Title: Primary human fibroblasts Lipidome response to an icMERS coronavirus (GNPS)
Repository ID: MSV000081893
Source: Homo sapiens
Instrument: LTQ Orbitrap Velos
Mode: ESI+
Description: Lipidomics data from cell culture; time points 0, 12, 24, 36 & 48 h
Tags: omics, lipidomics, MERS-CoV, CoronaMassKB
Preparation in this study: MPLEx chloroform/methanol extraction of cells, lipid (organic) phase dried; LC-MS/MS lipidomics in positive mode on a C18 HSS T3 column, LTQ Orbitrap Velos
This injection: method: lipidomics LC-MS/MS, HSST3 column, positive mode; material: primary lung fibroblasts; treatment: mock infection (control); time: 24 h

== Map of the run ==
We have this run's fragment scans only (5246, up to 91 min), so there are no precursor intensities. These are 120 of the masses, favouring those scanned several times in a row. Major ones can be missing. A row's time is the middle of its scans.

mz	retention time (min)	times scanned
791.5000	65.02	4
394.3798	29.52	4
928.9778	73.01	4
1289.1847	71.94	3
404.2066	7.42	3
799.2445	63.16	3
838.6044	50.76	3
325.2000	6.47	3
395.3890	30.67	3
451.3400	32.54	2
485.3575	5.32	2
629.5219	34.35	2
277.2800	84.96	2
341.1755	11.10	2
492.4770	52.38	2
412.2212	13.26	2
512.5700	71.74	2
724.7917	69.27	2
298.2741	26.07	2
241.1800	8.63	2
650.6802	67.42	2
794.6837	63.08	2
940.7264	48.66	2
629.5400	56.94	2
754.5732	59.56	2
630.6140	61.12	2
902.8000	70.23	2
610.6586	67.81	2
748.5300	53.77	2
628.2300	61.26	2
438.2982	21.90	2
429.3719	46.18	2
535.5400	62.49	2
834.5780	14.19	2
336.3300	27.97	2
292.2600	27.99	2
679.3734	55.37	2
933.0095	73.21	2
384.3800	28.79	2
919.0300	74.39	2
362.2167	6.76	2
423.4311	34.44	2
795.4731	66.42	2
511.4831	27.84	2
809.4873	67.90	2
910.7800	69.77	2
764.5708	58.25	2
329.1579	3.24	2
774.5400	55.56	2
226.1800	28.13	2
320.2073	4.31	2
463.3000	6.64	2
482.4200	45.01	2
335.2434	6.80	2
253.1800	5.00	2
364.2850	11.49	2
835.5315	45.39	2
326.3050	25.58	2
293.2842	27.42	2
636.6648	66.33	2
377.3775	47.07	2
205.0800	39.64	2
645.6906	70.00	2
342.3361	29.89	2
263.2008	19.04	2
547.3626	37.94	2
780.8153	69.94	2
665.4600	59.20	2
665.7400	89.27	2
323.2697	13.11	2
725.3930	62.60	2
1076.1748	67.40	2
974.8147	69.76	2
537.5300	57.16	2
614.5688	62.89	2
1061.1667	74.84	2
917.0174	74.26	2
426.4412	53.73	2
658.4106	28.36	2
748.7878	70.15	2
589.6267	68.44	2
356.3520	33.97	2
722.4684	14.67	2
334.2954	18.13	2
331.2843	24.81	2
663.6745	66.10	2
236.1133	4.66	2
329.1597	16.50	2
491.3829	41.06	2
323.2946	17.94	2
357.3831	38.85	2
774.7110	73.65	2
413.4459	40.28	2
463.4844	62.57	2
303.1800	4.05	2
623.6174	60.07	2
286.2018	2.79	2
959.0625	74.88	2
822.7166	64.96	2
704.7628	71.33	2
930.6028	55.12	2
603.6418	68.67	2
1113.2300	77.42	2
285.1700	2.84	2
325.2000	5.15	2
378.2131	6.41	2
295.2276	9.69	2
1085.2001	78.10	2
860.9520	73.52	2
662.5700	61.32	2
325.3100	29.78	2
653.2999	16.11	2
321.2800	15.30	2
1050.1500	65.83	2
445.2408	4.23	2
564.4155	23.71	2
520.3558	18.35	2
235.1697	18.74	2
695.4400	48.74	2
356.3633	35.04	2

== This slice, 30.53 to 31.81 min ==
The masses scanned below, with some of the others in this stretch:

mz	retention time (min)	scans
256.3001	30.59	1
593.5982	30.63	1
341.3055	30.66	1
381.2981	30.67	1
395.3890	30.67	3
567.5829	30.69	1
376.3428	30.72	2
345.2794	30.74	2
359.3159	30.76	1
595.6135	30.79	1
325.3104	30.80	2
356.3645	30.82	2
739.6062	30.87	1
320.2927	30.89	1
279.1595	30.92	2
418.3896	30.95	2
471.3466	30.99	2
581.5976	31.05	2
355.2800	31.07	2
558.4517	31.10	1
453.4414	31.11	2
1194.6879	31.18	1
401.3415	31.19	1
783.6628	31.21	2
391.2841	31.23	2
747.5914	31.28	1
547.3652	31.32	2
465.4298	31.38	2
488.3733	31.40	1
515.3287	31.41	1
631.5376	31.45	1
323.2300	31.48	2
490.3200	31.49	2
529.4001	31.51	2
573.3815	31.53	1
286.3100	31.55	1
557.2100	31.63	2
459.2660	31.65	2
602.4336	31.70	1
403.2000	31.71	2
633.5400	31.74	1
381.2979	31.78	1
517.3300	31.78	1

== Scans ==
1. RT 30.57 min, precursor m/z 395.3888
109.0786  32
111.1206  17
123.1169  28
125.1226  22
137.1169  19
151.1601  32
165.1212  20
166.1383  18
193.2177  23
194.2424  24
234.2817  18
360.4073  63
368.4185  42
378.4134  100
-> The ion is C26H51O2+. This scan alone may not settle the call. Much of the strong signal is not assigned to this ion.

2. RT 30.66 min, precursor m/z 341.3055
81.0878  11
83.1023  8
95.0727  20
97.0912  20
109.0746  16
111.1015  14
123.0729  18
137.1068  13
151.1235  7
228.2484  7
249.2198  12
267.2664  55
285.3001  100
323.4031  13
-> Tentative composition C21H41O3+. This scan alone may not settle the call.

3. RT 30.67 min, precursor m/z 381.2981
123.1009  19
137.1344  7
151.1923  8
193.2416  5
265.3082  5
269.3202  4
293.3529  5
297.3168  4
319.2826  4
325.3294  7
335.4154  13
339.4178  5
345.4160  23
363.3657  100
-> Tentative composition C21H42NaO4+. This scan alone may not settle the call.

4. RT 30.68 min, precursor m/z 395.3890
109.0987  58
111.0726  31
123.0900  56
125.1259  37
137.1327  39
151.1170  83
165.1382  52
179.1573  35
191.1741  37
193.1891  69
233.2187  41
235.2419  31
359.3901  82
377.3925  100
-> The ion is C26H51O2+. This scan alone may not settle the call. Much of the strong signal is not assigned to this ion.

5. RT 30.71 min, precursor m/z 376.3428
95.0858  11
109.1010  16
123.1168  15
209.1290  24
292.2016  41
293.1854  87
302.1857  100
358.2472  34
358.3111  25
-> Low-mass fragments fit 123.1168 C9H15+, 109.1010 C8H13+, 95.0858 C7H11+.

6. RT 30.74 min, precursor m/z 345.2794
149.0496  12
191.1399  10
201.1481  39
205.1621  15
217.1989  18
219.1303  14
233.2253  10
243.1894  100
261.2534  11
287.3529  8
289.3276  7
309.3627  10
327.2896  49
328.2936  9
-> The ion is C23H37O2+. This scan alone may not settle the call.

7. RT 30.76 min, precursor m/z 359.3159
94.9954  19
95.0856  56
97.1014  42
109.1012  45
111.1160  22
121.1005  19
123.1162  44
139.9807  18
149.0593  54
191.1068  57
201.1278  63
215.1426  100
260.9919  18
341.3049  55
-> The ion is C21H43O4+.

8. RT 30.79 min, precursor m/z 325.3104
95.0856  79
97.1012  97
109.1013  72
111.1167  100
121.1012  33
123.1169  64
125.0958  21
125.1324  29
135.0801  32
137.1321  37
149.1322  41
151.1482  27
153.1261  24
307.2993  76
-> Fragment formulas: 111.1167 C8H15+, 97.1012 C7H13+. C21H41O2+; most likely C21H40O2 as [M+H]+. No structure assigned. Estimated probability 0.90. Class: Fatty Acyls.

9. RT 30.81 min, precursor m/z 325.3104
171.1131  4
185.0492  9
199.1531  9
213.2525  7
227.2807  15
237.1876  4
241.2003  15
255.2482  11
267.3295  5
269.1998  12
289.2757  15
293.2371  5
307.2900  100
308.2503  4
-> The ion is C21H41O2+. This scan alone may not settle the call. Much of the strong signal is not assigned to this ion.

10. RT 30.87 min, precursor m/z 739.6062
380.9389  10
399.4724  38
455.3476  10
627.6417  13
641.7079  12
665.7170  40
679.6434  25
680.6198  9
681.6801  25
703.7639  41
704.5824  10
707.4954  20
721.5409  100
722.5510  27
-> Tentative composition C42H84NaO8+. Another ion of the same compound would help confirm this. Much of the strong signal is not assigned to this ion.

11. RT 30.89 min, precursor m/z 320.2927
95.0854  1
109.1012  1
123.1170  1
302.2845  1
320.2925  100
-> Tentative composition C21H38NO+. This scan alone may not settle the call. Estimated probability 0.67.

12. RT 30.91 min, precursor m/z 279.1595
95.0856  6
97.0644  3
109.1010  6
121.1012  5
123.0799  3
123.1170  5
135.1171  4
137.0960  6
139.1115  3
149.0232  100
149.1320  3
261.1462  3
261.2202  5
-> C16H23O4+; most likely C16H22O4 as [M+H]+. No structure assigned. Estimated probability 0.94. Class: Benzene and substituted derivatives.

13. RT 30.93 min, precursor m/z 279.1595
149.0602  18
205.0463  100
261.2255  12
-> The ion is C16H23O4+. This scan alone may not settle the call. Much of the strong signal is not assigned to this ion.

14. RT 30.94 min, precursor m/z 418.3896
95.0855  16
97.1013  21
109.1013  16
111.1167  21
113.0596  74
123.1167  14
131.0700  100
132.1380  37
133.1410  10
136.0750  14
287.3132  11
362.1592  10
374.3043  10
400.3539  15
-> Formula candidates: C24H52NO4+ 0.28. Low-mass fragments fit 132.1380 C7H18NO+, 111.1167 C8H15+, 109.1013 C8H13+, 97.1013 C7H13+, 95.0855 C7H11+.

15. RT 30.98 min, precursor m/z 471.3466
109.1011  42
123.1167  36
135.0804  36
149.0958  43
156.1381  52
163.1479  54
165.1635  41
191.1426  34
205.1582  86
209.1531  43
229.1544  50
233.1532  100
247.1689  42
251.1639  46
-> Assigned product ions: 251.1639 C15H23O3+, 233.1532 C15H21O2+, 205.1582 C14H21O+, 163.1479 C12H19+. C30H47O4+; most likely C30H46O4 as [M+H]+. No structure assigned. Estimated probability 0.75.
Structure candidates for C30H46O4 [M+H]+, most likely first: enoxolone, CC1(C(=O)O)CCC2(C)CCC3(C)C(=CC(=O)C4C5(C)CCC(O)C(C)(C)C5CCC43C)C2C1 (0.28); C=C1CCC(CC=C(C)CCC=C(CCC=C(C)C)C(=O)O)C(C)(C)C1CCC(C)=CC(=O)O (0.09); Obtusilin, CC1CCC2(C(=O)O)CCC3(C)C(=CC(=O)C4C5(C)CCC(O)C(C)(C)C5CCC43C)C2C1C (0.03); other (0.60)

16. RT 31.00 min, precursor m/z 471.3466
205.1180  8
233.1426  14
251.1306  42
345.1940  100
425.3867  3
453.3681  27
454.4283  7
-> Tentative composition C30H47O4+. This scan alone may not settle the call. Much of the strong signal is not assigned to this ion.

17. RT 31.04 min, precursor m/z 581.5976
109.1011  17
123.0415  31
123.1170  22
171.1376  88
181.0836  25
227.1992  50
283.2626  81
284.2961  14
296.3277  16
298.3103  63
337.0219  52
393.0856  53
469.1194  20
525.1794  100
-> Low-mass fragments fit 123.1170 C9H15+, 109.1011 C8H13+.

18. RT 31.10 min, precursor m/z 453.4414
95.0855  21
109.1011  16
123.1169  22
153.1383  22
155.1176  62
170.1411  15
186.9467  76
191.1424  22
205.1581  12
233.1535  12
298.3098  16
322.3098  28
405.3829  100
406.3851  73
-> Low-mass fragments fit 123.1169 C9H15+, 109.1011 C8H13+, 95.0855 C7H11+.

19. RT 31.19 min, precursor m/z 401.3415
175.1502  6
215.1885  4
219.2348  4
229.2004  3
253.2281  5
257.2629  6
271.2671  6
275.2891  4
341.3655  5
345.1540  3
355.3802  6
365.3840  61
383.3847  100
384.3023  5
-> The ion is C27H45O2+. This scan alone may not settle the call. Much of the strong signal is not assigned to this ion.

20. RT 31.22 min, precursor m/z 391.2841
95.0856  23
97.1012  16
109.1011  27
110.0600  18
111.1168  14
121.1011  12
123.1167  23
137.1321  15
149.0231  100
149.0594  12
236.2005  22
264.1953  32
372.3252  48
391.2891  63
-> Tentative composition C24H39O4+. Estimated probability 0.66.

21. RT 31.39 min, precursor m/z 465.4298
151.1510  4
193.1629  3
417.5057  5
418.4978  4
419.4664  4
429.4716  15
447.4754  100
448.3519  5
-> The ion is C30H57O3+. This scan alone may not settle the call. Much of the strong signal is not assigned to this ion.

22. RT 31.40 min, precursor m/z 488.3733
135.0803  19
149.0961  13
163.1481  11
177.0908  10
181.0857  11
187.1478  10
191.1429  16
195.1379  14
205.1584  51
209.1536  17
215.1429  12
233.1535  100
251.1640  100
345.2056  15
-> C30H50NO4+; most likely C30H46O4 as [M+NH4]+. No structure assigned. Estimated probability 0.98.

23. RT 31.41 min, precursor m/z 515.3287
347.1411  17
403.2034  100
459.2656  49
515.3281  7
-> C31H48O4P+; most likely C31H47O4P as [M+H]+. No structure assigned. Estimated probability 0.85.

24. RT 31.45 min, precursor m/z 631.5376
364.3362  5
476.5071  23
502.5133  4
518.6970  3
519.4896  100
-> Likely inorganic or metal-containing ion. This scan alone may not settle the call. Estimated probability 0.73.

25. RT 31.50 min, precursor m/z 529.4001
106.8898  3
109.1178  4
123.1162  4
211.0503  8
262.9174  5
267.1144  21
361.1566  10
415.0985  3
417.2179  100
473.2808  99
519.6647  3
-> Tentative composition C32H53N2O4+. Another ion of the same compound would help confirm this. Much of the strong signal is not assigned to this ion.

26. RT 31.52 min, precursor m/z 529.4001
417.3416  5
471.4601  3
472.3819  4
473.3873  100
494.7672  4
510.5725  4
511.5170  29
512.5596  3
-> Tentative composition C32H53N2O4+. Another ion of the same compound would help confirm this. Estimated probability 0.66.

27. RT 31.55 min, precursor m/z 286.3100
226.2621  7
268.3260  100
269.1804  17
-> Tentative composition C18H40NO+. This scan alone may not settle the call.

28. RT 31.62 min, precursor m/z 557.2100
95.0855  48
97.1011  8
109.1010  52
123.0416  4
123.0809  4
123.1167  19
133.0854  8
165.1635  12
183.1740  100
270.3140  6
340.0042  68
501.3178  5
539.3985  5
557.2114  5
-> Low-mass fragments fit 123.1167 C9H15+, 109.1010 C8H13+, 97.1011 C7H13+, 95.0855 C7H11+.

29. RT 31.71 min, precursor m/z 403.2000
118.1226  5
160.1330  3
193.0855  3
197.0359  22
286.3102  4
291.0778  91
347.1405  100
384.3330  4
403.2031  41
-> Fragment formulas: 347.1405 C19H24O4P+, 291.0778 C15H16O4P+. Tentative composition C23H32O4P+. Estimated probability 0.60.
Structure candidates for C23H31O4P [M+H]+, most likely first: Cc1cc2c(c(C(C)(C)C)c1)OP(=O)(O)Oc1c(cc(C)cc1C(C)(C)C)C2 (0.16); other (0.84)

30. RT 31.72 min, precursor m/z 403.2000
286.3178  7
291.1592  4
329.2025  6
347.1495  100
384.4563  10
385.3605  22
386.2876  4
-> Formula candidates: C25H27N2O3+ 0.12.

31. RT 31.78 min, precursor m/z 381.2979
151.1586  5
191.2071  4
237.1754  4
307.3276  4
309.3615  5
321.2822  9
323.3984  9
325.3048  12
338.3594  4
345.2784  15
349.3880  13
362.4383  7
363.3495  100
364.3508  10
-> Tentative composition C21H42NaO4+. This scan alone may not settle the call.

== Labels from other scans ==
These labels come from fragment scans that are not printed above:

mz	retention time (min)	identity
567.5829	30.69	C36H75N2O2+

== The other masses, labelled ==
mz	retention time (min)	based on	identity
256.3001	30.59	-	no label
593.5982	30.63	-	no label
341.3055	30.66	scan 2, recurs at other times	tentatively C21H41O3+ (perhaps background, or a peak's tail)
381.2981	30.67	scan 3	tentatively C21H42NaO4+
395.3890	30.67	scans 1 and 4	probably C26H51O2+ (the spectrum may be mixed)
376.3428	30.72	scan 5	no label
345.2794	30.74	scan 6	probably C23H37O2+
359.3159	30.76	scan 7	probably C21H43O4+
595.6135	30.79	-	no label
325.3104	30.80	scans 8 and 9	probably C21H40O2 [M+H]+
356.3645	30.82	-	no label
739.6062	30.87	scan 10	tentatively C42H84NaO8+ (the spectrum may be mixed)
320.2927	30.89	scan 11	tentatively C21H38NO+
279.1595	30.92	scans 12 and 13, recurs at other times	probably C16H22O4 [M+H]+ (perhaps background, or a peak's tail)
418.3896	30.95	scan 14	no label
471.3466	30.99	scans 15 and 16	probably C30H46O4 [M+H]+
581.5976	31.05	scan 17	no label
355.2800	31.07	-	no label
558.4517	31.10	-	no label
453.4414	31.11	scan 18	no label
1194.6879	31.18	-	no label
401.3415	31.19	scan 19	probably C27H45O2+ (the spectrum may be mixed)
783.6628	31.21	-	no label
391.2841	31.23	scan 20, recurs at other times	tentatively C24H39O4+ (perhaps background, or a peak's tail)
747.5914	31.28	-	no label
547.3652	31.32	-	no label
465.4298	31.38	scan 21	probably C30H57O3+ (the spectrum may be mixed)
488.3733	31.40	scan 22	probably C30H46O4 [M+NH4]+
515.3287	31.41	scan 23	probably C31H47O4P [M+H]+
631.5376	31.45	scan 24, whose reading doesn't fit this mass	no label
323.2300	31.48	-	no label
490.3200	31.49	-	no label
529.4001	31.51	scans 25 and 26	tentatively C32H53N2O4+ (the spectrum may be mixed)
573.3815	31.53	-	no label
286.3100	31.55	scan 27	tentatively C18H40NO+
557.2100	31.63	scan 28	no label
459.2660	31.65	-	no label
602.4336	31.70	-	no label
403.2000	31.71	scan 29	tentatively C23H32O4P+
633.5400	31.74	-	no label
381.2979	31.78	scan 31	tentatively C21H42NaO4+
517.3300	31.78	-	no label